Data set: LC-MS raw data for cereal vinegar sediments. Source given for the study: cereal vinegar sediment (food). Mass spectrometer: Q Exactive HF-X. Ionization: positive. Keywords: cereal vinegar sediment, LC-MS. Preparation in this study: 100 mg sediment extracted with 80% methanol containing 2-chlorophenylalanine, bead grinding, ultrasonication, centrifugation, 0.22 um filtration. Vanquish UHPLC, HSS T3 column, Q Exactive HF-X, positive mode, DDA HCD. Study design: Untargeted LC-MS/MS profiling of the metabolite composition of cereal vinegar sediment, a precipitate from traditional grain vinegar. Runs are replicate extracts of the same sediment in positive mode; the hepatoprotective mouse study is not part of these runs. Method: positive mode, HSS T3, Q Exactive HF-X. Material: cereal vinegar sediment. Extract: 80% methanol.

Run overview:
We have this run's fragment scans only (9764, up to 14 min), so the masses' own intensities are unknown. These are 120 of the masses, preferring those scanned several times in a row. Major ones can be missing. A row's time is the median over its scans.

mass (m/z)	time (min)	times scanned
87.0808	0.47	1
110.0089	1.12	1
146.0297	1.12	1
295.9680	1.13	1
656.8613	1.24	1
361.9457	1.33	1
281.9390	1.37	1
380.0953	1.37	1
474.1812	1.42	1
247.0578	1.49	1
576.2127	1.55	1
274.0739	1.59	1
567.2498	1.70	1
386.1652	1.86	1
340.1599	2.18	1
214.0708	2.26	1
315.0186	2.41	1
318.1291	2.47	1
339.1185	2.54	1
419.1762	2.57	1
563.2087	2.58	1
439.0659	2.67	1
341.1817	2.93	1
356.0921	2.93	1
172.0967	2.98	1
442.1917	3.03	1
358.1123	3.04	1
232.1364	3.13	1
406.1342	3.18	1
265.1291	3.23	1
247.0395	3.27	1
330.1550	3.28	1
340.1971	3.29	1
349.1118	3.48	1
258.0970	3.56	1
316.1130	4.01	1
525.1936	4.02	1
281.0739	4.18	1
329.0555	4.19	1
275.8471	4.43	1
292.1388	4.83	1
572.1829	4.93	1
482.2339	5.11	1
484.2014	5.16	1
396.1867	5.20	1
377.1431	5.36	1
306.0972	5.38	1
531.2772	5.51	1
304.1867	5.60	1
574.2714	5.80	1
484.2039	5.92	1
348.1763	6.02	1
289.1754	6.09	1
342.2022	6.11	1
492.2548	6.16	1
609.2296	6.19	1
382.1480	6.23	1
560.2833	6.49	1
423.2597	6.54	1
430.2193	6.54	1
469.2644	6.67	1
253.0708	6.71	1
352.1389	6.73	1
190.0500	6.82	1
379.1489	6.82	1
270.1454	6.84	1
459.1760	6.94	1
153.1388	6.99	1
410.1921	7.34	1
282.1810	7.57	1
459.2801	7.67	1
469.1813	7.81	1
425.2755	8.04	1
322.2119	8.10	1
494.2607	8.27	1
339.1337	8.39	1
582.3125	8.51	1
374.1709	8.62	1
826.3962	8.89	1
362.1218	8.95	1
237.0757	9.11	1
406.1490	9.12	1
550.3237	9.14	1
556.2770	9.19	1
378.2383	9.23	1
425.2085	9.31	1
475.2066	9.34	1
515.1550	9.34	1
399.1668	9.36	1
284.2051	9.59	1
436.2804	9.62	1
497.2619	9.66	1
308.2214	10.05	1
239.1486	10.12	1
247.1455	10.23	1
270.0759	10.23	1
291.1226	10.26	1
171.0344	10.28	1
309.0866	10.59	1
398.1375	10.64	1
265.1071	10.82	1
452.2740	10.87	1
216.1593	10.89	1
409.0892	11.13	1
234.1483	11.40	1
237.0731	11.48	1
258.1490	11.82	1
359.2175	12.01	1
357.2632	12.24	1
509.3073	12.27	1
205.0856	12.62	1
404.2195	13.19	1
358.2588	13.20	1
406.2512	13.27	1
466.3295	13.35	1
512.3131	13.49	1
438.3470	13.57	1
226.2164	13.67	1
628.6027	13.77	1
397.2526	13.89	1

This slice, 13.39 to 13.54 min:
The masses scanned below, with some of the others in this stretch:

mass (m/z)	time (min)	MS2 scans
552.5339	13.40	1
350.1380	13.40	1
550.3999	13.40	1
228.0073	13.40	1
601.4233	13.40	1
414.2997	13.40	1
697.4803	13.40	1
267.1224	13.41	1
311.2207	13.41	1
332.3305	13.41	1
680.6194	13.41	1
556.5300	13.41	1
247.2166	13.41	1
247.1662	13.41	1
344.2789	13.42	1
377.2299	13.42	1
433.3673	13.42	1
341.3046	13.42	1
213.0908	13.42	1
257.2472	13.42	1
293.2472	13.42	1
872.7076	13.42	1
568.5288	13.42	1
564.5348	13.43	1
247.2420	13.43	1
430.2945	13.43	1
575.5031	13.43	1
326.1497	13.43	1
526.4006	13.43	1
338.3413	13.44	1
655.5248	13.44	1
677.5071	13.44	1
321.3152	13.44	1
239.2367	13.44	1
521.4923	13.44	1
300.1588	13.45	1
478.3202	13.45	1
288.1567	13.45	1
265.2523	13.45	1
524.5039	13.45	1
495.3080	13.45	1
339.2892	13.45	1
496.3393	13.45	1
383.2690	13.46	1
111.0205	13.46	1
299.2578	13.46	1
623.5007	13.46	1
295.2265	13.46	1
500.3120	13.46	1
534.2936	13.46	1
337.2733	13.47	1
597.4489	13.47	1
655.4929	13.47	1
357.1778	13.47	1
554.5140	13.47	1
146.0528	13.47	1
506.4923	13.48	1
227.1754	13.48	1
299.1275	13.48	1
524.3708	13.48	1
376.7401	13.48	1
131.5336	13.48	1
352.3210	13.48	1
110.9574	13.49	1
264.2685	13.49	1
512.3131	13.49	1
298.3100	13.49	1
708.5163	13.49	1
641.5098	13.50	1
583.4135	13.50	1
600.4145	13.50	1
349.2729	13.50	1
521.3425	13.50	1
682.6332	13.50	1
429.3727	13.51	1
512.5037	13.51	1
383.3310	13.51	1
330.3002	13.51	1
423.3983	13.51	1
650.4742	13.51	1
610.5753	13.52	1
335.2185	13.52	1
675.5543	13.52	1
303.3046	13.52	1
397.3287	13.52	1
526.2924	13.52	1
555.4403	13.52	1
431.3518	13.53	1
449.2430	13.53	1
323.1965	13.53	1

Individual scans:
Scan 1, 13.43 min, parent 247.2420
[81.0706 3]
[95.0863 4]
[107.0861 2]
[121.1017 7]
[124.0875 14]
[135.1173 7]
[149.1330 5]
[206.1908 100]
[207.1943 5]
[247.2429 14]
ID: Ion formula C18H31+; adduct and structure open. Much of the strong signal is not assigned to this ion.

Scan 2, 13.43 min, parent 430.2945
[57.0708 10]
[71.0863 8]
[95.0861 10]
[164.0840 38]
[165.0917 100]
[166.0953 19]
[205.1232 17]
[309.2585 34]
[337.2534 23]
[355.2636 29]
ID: Mass differences fit C2H5NO2 to 355.2636. Candidate ion formulas, none certain: C26H40NO4+ 0.84. Under C26H40NO4+: fragment formulas: 355.2636 C24H35O2+, 337.2534 C24H33O+, 309.2585 C23H33+, 205.1232 C13H17O2+, 165.0917 C10H13O2+, 95.0861 C7H11+, 71.0863 C5H11+, 57.0708 C4H9+. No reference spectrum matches.

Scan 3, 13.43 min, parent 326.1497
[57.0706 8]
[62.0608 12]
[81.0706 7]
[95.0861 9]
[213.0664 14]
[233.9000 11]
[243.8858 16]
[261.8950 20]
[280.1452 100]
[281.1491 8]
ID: Likely formula C18H19N3O3 ([M+H]+, ion C18H20N3O3+). Confidence 0.81.
Peak assignments: 57.0706: C4H9+; 62.0608: C2H8NO+; 81.0706: C6H9+; 95.0861: C7H11+; 213.0664: C12H9N2O2+; 280.1452: C17H18N3O+ loss of CH2O2

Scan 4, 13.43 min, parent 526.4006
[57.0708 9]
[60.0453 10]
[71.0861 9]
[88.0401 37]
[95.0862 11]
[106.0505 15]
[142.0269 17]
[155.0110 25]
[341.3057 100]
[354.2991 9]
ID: Fragments with one fitting formula: 106.0505 C3H8NO3+, 95.0862 C7H11+, 88.0401 C3H6NO2+, 71.0861 C5H11+. No formula scored well. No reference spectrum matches.

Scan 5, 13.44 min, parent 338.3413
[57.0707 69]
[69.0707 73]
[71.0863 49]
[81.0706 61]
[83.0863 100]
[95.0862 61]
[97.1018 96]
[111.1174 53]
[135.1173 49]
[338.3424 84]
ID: Likely formula C22H43NO ([M+H]+, ion C22H44NO+). Confidence 0.96. Likely class: Fatty Acyls.
Peak assignments: 57.0707: C4H9+; 69.0707: C5H9+; 71.0863: C5H11+; 81.0706: C6H9+; 83.0863: C6H11+; 95.0862: C7H11+; 97.1018: C7H13+; 111.1174: C8H15+; 135.1173: C10H15+; 338.3424: C22H44NO+ (precursor)

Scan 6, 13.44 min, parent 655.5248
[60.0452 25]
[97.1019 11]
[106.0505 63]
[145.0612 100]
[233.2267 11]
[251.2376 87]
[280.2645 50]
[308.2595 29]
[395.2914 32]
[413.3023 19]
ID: Likely formula C37H70N2O7 ([M+H]+, ion C37H71N2O7+). Confidence 1.00.
Peak assignments: 60.0452: C2H6NO+; 97.1019: C7H13+; 106.0505: C3H8NO3+; 145.0612: C5H9N2O3+; 233.2267: C17H29+; 251.2376: C17H31O+; 280.2645: C18H34NO+; 308.2595: C19H34NO2+; 395.2914: C22H39N2O4+; 413.3023: C22H41N2O5+

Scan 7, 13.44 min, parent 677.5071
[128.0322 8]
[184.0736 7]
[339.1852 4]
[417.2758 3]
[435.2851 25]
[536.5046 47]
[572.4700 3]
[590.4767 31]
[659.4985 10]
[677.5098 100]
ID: Appears at about the same time as scan 6, and the two masses fit one molecule, C37H70N2O7, as [M+H]+ there and [M+Na]+ here. [M+Na]+ of C37H70N2O7; a weak lead is CC(C)CCCCCCCCCCCC(=O)OC(CCCCCCCCCCCC(C)C)CC(=O)NCC(=O)NC(CO)C(=O)O or something close to it. Confidence 0.52. Likely class: Carboxylic acids and derivatives.
Possible structures for C37H70N2O7 [M+Na]+ (probability): CC(C)CCCCCCCCCCCC(=O)OC(CCCCCCCCCCCC(C)C)CC(=O)NCC(=O)NC(CO)C(=O)O (0.41); NAGlySer 15:0/17:0, CCCCCCCCCCCCCCC(=O)OC(CCCCCCCC)CCCCCCCC(=O)NCC(=O)NC(CO)C(=O)O (0.07); CCCC(C)CCCCCCCCCC(CC(=O)NCC(=O)NC(CO)C(=O)O)OC(=O)CCCCCCCCCCCC(C)C (0.04); none of these (0.48)
Peak assignments: 128.0322: C3H7NNaO3+; 417.2758: C22H38N2NaO4+; 435.2851: C22H40N2NaO5+; 572.4700: C36H62NO4+; 590.4767: C34H65NNaO5+ loss of C3H5NO2; 659.4985: C37H68N2NaO6+ loss of H2O; 677.5098: C37H70N2NaO7+ (precursor)

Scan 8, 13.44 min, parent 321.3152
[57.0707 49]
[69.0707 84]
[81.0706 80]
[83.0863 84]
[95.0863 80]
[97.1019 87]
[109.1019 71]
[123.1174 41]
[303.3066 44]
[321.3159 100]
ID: Comes out with scan 5, and the two masses fit one molecule, C22H43NO, as [M+H]+ there and [M+H-NH3]+ here. That would make the ion C22H41O+.
Peak assignments: 57.0707: C4H9+; 69.0707: C5H9+; 81.0706: C6H9+; 83.0863: C6H11+; 95.0863: C7H11+; 97.1019: C7H13+; 109.1019: C8H13+; 123.1174: C9H15+; 303.3066: C22H39+ loss of H2O; 321.3159: C22H41O+ (precursor)

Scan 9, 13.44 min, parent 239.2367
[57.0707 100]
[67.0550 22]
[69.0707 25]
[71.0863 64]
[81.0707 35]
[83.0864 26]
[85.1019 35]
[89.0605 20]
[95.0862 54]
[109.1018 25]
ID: Ion formula C16H31O+; adduct and structure open. Confidence 1.00. Likely class: Fatty Acyls.
Peak assignments: 57.0707: C4H9+; 67.0550: C5H7+; 69.0707: C5H9+; 71.0863: C5H11+; 81.0707: C6H9+; 83.0864: C6H11+; 85.1019: C6H13+; 95.0862: C7H11+; 109.1018: C8H13+

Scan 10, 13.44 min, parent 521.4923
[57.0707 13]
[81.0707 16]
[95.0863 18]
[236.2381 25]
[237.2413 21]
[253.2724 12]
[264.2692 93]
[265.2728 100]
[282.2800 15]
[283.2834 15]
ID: Fragments with one fitting formula: 95.0863 C7H11+, 81.0707 C6H9+, 57.0707 C4H9+. No formula scored well. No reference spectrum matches.

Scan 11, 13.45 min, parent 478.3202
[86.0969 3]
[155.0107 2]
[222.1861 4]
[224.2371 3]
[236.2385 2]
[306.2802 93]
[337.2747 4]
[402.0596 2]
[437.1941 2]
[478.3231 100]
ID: Candidate ion formulas, none certain: C24H48NO6S+ 0.17. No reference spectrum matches.

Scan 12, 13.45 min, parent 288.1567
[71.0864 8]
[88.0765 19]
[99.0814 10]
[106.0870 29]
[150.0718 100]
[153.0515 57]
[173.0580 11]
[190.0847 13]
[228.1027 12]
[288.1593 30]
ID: Fragments with one fitting formula: 106.0870 C4H12NO2+, 99.0814 C6H11O+, 88.0765 C4H10NO+, 71.0864 C5H11+. No formula scored well. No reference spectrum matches.

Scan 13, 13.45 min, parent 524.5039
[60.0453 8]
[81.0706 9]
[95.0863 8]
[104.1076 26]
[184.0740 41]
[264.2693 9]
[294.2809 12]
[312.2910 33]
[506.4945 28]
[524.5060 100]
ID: Fragments with one fitting formula: 104.1076 C5H14NO+, 95.0863 C7H11+, 81.0706 C6H9+. Often a marker: 104.1076 (choline); isomers are possible. No formula scored well. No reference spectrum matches.

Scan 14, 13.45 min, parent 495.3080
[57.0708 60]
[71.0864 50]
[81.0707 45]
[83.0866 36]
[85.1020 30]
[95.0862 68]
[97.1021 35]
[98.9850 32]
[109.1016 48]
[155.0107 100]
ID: Ion formula C24H48O8P+; adduct and structure open. Confidence 0.93.
Peak assignments: 57.0708: C4H9+; 71.0864: C5H11+; 81.0707: C6H9+; 83.0866: C6H11+; 85.1020: C6H13+; 95.0862: C7H11+; 97.1021: C7H13+; 98.9850: H4O4P+; 109.1016: C8H13+; 155.0107: C3H8O5P+

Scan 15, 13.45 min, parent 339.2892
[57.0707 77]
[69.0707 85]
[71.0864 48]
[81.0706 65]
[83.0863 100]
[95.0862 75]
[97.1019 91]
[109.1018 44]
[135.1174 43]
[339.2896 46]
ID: [M+H-H2O]+ of MG 18:1, C21H40O4. Confidence 0.95.
Peak assignments: 57.0707: C4H9+; 69.0707: C5H9+; 71.0864: C5H11+; 81.0706: C6H9+; 83.0863: C6H11+; 95.0862: C7H11+; 97.1019: C7H13+; 109.1018: C8H13+; 135.1174: C10H15+; 339.2896: C21H39O3+ (precursor)

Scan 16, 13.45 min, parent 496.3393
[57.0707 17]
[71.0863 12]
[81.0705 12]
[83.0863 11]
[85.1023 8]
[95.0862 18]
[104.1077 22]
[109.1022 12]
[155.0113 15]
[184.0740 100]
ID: Lipid: LPC 16:0 (C24H50NO7P, [M+H]+). The spectrum gives chain length, not branching or attachment site.
Peak assignments: 57.0707: C4H9+; 71.0863: C5H11+; 81.0705: C6H9+; 83.0863: C6H11+; 85.1023: C6H13+; 95.0862: C7H11+; 104.1077: C5H14NO+; 109.1022: C8H13+; 155.0113: C3H8O5P+; 184.0740: C5H15NO4P+

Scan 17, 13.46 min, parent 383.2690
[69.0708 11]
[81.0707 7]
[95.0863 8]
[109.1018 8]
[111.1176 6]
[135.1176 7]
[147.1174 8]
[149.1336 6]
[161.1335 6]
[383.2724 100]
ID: Fragments with one fitting formula: 161.1335 C12H17+, 149.1336 C11H17+, 147.1174 C11H15+, 135.1176 C10H15+, 111.1176 C8H15+, 109.1018 C8H13+, 95.0863 C7H11+, 81.0707 C6H9+. No formula scored well. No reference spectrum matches.

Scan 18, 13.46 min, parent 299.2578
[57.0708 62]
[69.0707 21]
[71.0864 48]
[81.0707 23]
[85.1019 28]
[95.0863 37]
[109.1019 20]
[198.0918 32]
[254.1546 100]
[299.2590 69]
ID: Ion formula C18H35O3+; adduct and structure open. Confidence 1.00. Likely class: Glycerolipids.
Peak assignments: 57.0708: C4H9+; 69.0707: C5H9+; 71.0864: C5H11+; 81.0707: C6H9+; 85.1019: C6H13+; 95.0863: C7H11+; 109.1019: C8H13+; 299.2590: C18H35O3+ (precursor)

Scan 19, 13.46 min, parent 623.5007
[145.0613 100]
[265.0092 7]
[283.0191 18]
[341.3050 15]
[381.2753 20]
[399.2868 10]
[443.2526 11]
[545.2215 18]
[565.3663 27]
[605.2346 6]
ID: Ion formula probably C36H67N2O6+. Another ion of the same compound would help confirm this. Confidence 0.63.
Peak assignments: 145.0613: C5H9N2O3+; 381.2753: C21H37N2O4+; 399.2868: C21H39N2O5+

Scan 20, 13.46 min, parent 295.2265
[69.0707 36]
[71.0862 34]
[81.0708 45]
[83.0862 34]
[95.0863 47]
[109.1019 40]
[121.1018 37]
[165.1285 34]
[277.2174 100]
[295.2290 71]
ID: C18H30O3, [M+H]+: FA 18:3;O or an isomer (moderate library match). (fatty acid).
Peak assignments: 69.0707: C5H9+; 71.0862: C5H11+; 81.0708: C6H9+; 83.0862: C6H11+; 95.0863: C7H11+; 109.1019: C8H13+; 121.1018: C9H13+; 165.1285: C11H17O+; 277.2174: C18H29O2+ loss of H2O; 295.2290: C18H31O3+ (precursor)

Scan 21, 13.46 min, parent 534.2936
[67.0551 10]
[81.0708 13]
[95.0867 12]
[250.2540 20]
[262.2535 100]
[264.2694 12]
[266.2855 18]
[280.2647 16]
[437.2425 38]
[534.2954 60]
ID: Elutes with scan 16, and the two masses fit one molecule, C24H50NO7P, as [M+H]+ there and [M+K]+ here. Without that clue: Fragments with one fitting formula: 81.0708 C6H9+, 67.0551 C5H7+. No formula scored well. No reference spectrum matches.

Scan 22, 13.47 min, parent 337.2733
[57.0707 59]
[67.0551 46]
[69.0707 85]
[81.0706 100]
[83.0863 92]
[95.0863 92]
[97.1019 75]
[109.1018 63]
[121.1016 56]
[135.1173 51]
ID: Ion formula C21H37O3+; adduct and structure open. Possibly formed in the source. Confidence 1.00.
Peak assignments: 57.0707: C4H9+; 67.0551: C5H7+; 69.0707: C5H9+; 81.0706: C6H9+; 83.0863: C6H11+; 95.0863: C7H11+; 97.1019: C7H13+; 109.1018: C8H13+; 121.1016: C9H13+; 135.1173: C10H15+

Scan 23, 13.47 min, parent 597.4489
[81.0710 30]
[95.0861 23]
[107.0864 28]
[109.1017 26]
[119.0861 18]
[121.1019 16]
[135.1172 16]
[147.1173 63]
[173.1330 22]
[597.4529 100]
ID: Fragments with one fitting formula: 173.1330 C13H17+, 147.1173 C11H15+, 135.1172 C10H15+, 121.1019 C9H13+, 119.0861 C9H11+, 109.1017 C8H13+, 107.0864 C8H11+, 95.0861 C7H11+. No formula scored well. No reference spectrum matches.

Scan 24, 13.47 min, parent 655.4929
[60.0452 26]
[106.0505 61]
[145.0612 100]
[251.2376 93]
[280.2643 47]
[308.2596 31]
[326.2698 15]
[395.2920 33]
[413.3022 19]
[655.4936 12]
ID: Fragments with one fitting formula: 145.0612 C5H9N2O3+, 106.0505 C3H8NO3+, 60.0452 C2H6NO+. No formula scored well. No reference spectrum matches.

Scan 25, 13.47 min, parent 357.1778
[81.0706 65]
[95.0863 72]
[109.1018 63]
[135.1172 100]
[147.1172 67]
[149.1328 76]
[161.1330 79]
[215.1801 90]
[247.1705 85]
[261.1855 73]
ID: Fragments with one fitting formula: 161.1330 C12H17+, 149.1328 C11H17+, 147.1172 C11H15+, 135.1172 C10H15+, 109.1018 C8H13+, 95.0863 C7H11+, 81.0706 C6H9+. No formula scored well. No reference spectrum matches.

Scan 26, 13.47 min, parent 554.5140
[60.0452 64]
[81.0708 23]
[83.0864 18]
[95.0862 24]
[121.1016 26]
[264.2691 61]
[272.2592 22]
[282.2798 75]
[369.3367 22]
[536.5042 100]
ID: Ion formula C34H68NO4+; adduct and structure open. Confidence 1.00.
Peak assignments: 60.0452: C2H6NO+; 81.0708: C6H9+; 83.0864: C6H11+; 95.0862: C7H11+; 121.1016: C9H13+; 264.2691: C18H34N+; 272.2592: C16H34NO2+; 282.2798: C18H36NO+; 369.3367: C23H45O3+

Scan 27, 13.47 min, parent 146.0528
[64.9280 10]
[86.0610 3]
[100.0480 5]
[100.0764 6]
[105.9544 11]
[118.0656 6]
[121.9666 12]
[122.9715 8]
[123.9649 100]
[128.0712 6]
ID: Ion formula probably C6H9O4+. The selected precursor is its M+1 isotope peak.

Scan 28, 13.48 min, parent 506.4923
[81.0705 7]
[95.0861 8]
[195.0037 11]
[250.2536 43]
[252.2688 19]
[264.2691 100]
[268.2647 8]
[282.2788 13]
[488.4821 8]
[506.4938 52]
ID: Ion formula C33H64NO2+; adduct and structure open. Confidence 1.00. Likely class: Sphingolipids.
Peak assignments: 81.0705: C6H9+; 95.0861: C7H11+; 250.2536: C17H32N+; 252.2688: C17H34N+; 264.2691: C18H34N+; 268.2647: C17H34NO+; 506.4938: C33H64NO2+ (precursor)

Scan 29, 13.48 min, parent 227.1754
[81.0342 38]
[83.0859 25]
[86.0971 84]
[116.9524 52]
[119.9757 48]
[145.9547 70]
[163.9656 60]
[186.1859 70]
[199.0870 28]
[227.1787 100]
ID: Ion formula probably C12H23N2O2+.

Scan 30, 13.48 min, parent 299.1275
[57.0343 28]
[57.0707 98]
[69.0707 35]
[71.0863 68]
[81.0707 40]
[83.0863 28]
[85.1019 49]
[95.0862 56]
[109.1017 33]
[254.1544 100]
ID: Ion formula probably C18H19O4+. Confidence 0.72.
Peak assignments: 57.0343: C3H5O+; 57.0707: C4H9+; 69.0707: C5H9+; 71.0863: C5H11+; 81.0707: C6H9+; 83.0863: C6H11+; 85.1019: C6H13+; 95.0862: C7H11+; 109.1017: C8H13+

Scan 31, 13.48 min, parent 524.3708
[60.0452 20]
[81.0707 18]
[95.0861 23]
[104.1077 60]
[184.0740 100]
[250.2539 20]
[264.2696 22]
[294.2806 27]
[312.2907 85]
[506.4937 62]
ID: [M+H]+ of LPC 18:0, C26H54NO7P (rule-based lipid annotation). Branching and the place of the chain on the backbone are not determined.
Peak assignments: 60.0452: C2H6NO+; 81.0707: C6H9+; 95.0861: C7H11+; 104.1077: C5H14NO+; 184.0740: C5H15NO4P+; 250.2539: C17H32N+; 264.2696: C18H34N+; 294.2806: C19H36NO+; 312.2907: C19H38NO2+

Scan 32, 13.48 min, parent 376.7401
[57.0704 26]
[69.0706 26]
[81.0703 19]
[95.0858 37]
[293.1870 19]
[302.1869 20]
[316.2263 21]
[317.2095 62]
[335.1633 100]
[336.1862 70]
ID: Fragments with one fitting formula: 95.0858 C7H11+, 81.0703 C6H9+, 69.0706 C5H9+, 57.0704 C4H9+. No formula scored well. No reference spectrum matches.

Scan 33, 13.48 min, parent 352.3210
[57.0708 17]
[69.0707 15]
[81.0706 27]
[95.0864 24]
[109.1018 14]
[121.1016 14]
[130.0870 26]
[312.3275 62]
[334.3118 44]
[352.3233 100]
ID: Ion formula C22H42NO2+; adduct and structure open. Confidence 1.00.
Peak assignments: 57.0708: C4H9+; 69.0707: C5H9+; 81.0706: C6H9+; 95.0864: C7H11+; 109.1018: C8H13+; 121.1016: C9H13+; 130.0870: C6H12NO2+; 334.3118: C22H40NO+ loss of H2O; 352.3233: C22H42NO2+ (precursor)

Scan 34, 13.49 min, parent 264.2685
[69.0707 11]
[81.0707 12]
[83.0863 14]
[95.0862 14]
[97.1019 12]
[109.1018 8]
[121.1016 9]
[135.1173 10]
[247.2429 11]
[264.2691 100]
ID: Ion formula C18H34N+; adduct and structure open. Confidence 1.00.
Peak assignments: 69.0707: C5H9+; 81.0707: C6H9+; 83.0863: C6H11+; 95.0862: C7H11+; 97.1019: C7H13+; 109.1018: C8H13+; 121.1016: C9H13+; 135.1173: C10H15+; 247.2429: C18H31+ loss of NH3; 264.2691: C18H34N+ (precursor)

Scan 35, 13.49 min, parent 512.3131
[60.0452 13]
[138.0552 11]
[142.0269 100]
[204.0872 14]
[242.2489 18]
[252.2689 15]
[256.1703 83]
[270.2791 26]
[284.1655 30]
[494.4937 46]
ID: Fragments with one fitting formula: 138.0552 C7H8NO2+, 60.0452 C2H6NO+. No formula scored well. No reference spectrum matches.

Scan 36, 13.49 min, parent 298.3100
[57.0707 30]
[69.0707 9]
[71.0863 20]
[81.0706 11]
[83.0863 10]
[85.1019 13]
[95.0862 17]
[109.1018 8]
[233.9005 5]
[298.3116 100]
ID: Ion formula C19H40NO+; adduct and structure open. Confidence 1.00.
Peak assignments: 57.0707: C4H9+; 69.0707: C5H9+; 71.0863: C5H11+; 81.0706: C6H9+; 83.0863: C6H11+; 85.1019: C6H13+; 95.0862: C7H11+; 109.1018: C8H13+; 298.3116: C19H40NO+ (precursor)

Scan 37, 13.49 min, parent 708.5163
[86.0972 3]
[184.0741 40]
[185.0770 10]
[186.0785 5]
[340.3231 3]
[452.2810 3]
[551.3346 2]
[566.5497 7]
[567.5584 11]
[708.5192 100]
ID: Ion formula probably C37H75NO9P+. Confidence 0.67.
Possible structures for C37H75NO9P [M]+ (probability): CCCCCCCCCCCCCCCC(=O)OCC(COP(=O)(O)OCC[N+](C)(C)C)OC(=O)CCCCCCCCCCCOC (0.06); none of these (0.94)
Peak assignments: 86.0972: C5H12N+; 184.0741: C5H15NO4P+; 340.3231: C21H42NO2+; 708.5192: C37H75NO9P+ (precursor)

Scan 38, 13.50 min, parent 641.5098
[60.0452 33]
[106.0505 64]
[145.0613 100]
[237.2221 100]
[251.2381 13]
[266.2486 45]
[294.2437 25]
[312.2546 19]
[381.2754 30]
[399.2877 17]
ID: Likely formula C36H68N2O7 ([M+H]+, ion C36H69N2O7+). Confidence 0.99. Likely class: Carboxylic acids and derivatives.
Possible structures for C36H68N2O7 [M+H]+ (probability): CC(C)CCCCCCCCCCCC(=O)OC(CCCCCCCCCCC(C)C)CC(=O)NCC(=O)NC(CO)C(=O)O (0.10); Topostin D (D640), CCCCCCCCCCCCCC(CC(=O)NCC(=O)NC(CO)C(=O)O)OC(=O)CCCCCCCCCCCC(C)C (0.08); none of these (0.82)
Peak assignments: 60.0452: C2H6NO+; 106.0505: C3H8NO3+; 145.0613: C5H9N2O3+; 237.2221: C16H29O+; 251.2381: C17H31O+; 266.2486: C17H32NO+; 294.2437: C18H32NO2+; 312.2546: C18H34NO3+; 381.2754: C21H37N2O4+; 399.2877: C21H39N2O5+

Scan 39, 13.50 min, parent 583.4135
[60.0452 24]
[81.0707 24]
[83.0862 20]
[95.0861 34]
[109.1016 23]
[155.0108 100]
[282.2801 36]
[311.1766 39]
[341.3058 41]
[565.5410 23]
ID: Ion formula probably C40H55O3+. The call may need more than this one scan. Confidence 0.55.
Possible structures (probability): violaxanthin, CC(C=CC=C(C)C=CC12OC1(C)CC(O)CC2(C)C)=CC=CC=C(C)C=CC=C(C)C=CC12OC1(C)CC(O)CC2(C)C as [M+H-H2O]+ (0.04); 7,8-Didehydrodeepoxysalmoxanthin/ Gobiusxanthin, CC(C#CC1=C(C)CC(O)CC1(C)C)=CC=CC(C)=CC=CC=C(C)C=CC=C(C)C=CC1(O)C(C)=CC(O)CC1(C)C as [M+H]+ (0.03); Cyclodiadinoxanthin, CC(C#CC1=C(C)CC(O)CC1(C)C)=CC=CC(C)=CC=CC=C(C)C=CC=C(C)C=CC12OC(CC1(C)C)CC2(C)O as [M+H]+ (0.03); none of these (0.90)
Peak assignments: 81.0707: C6H9+; 83.0862: C6H11+; 95.0861: C7H11+; 109.1016: C8H13+; 341.3058: C21H41O3+

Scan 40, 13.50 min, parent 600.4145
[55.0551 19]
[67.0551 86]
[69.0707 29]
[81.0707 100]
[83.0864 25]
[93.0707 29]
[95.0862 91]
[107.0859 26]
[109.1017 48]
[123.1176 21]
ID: Fragments with one fitting formula: 123.1176 C9H15+, 109.1017 C8H13+, 107.0859 C8H11+, 95.0862 C7H11+, 93.0707 C7H9+, 83.0864 C6H11+, 81.0707 C6H9+, 69.0707 C5H9+, 67.0551 C5H7+. No formula scored well. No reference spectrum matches.

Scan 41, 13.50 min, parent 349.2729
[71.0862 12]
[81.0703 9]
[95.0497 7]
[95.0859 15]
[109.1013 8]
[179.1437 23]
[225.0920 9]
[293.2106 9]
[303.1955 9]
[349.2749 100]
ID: Ion formula probably C22H37O3+. Confidence 0.68.
Possible structures for C22H36O3 [M+H]+ (probability): 3-[(Z)-heptadec-8-enyl]-4-methylfuran-2,5-dione, CCCCCCCCC=CCCCCCCCC1=C(C)C(=O)OC1=O (0.05); 3-octadec-1-enylfuran-2,5-dione, CCCCCCCCCCCCCCCCC=CC1=CC(=O)OC1=O (0.05); none of these (0.90)
Peak assignments: 71.0862: C5H11+; 81.0703: C6H9+; 95.0497: C6H7O+; 95.0859: C7H11+; 109.1013: C8H13+; 179.1437: C12H19O+; 349.2749: C22H37O3+ (precursor)

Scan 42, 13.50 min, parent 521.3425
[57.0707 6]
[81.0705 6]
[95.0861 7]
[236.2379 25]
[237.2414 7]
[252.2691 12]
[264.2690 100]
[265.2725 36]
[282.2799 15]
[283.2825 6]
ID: Fragments with one fitting formula: 95.0861 C7H11+, 81.0705 C6H9+, 57.0707 C4H9+. No formula scored well. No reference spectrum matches.

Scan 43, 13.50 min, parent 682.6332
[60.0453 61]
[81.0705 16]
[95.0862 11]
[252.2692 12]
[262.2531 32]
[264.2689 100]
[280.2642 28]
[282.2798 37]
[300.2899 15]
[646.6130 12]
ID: Likely formula C42H83NO5 ([M+H]+, ion C42H84NO5+). Confidence 0.95. Likely class: Sphingolipids.
Peak assignments: 60.0453: C2H6NO+; 81.0705: C6H9+; 95.0862: C7H11+; 252.2692: C17H34N+; 264.2689: C18H34N+; 280.2642: C18H34NO+; 282.2798: C18H36NO+

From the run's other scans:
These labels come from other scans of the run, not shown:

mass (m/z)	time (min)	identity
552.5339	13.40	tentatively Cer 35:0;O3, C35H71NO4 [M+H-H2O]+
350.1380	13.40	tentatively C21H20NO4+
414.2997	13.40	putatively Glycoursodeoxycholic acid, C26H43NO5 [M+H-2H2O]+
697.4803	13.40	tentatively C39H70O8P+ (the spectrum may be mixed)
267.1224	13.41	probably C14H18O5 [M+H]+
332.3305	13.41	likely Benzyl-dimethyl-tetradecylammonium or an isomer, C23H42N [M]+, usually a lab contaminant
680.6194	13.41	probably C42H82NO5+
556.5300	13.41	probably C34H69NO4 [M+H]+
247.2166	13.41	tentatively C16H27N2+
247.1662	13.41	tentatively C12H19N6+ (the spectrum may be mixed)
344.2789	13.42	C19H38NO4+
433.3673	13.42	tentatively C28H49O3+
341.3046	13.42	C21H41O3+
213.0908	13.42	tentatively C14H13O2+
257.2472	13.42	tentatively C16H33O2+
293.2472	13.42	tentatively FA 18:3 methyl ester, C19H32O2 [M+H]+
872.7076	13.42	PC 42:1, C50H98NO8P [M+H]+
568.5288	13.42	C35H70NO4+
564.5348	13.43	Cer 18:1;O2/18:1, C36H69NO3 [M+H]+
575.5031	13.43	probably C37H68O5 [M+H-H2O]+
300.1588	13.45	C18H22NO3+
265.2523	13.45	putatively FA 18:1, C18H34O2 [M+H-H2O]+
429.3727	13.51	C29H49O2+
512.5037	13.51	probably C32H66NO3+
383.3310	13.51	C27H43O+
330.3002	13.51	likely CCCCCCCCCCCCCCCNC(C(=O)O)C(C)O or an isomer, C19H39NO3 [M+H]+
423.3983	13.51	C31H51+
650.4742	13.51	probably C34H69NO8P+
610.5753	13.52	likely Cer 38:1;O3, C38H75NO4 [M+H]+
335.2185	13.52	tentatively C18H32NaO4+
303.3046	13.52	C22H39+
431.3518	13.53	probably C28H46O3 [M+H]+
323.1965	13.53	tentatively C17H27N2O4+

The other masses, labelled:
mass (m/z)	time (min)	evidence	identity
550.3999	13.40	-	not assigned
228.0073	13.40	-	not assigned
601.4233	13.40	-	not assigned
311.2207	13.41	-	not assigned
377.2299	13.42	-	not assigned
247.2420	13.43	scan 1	probably C18H31+ (the spectrum may be mixed)
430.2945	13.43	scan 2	not assigned
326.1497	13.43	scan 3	probably C18H19N3O3 [M+H]+
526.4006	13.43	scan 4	not assigned
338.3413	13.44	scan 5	probably C22H43NO [M+H]+
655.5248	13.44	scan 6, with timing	probably [M+H]+ of the molecule that gives 677.5071 (C37H70N2O7)
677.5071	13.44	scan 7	tentatively CC(C)CCCCCCCCCCCC(=O)OC(CCCCCCCCCCCC(C)C)CC(=O)NCC(=O)NC(CO)C(=O)O or an isomer, C37H70N2O7 [M+Na]+
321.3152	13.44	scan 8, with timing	probably [M+H-NH3]+ of the molecule that gives 338.3413 (C22H43NO)
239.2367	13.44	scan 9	C16H31O+
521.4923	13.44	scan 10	not assigned
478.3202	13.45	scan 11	not assigned
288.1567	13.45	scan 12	not assigned
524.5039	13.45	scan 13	not assigned
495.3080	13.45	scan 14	C24H48O8P+
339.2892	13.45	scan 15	MG 18:1, C21H40O4 [M+H-H2O]+
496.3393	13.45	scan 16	LPC 16:0, C24H50NO7P [M+H]+
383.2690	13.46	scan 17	not assigned
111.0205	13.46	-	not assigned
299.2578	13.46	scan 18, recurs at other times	C18H35O3+ (perhaps background, or a peak's tail)
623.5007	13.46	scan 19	tentatively C36H67N2O6+
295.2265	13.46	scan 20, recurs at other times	tentatively FA 18:3;O or an isomer, C18H30O3 [M+H]+ (perhaps background, or a peak's tail)
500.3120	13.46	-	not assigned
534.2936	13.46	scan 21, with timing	probably [M+K]+ of the molecule that gives 496.3393 (LPC 16:0)
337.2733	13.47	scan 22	C21H37O3+
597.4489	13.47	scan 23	not assigned
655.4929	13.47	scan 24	not assigned
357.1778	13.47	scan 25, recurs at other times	not assigned (perhaps background, or a peak's tail)
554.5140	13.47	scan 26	C34H68NO4+
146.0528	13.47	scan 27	perhaps an isotope peak of C6H9O4+
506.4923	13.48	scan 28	C33H64NO2+
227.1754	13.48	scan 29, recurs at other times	tentatively C12H23N2O2+ (perhaps background, or a peak's tail)
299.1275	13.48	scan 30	tentatively C18H19O4+
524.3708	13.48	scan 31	LPC 18:0, C26H54NO7P [M+H]+
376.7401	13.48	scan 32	not assigned
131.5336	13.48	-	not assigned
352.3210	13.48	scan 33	C22H42NO2+
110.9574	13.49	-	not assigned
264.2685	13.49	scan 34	C18H34N+
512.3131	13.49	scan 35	not assigned
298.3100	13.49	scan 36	C19H40NO+
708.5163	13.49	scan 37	tentatively C37H75NO9P+
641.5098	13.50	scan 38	probably C36H68N2O7 [M+H]+
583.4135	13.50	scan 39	tentatively C40H55O3+
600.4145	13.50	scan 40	not assigned
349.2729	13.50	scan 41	tentatively C22H37O3+
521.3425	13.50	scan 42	not assigned
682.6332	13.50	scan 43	probably C42H83NO5 [M+H]+
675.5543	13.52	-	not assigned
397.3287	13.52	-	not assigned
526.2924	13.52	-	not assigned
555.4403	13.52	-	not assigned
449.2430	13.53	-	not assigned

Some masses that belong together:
- At 13.44 min, 2 masses probably come from one molecule, C22H43NO: 338.3413 [M+H]+ and 321.3152 [M+H-NH3]+.
- At 13.44 min, 2 masses probably come from one molecule, tentatively CC(C)CCCCCCCCCCCC(=O)OC(CCCCCCCCCCCC(C)C)CC(=O)NCC(=O)NC(CO)C(=O)O or an isomer (C37H70N2O7): 677.5071 [M+Na]+ and 655.5248 [M+H]+.
- At 13.45 min, 2 masses probably come from one molecule, LPC 16:0 (C24H50NO7P): 496.3393 [M+H]+ and 534.2936 [M+K]+.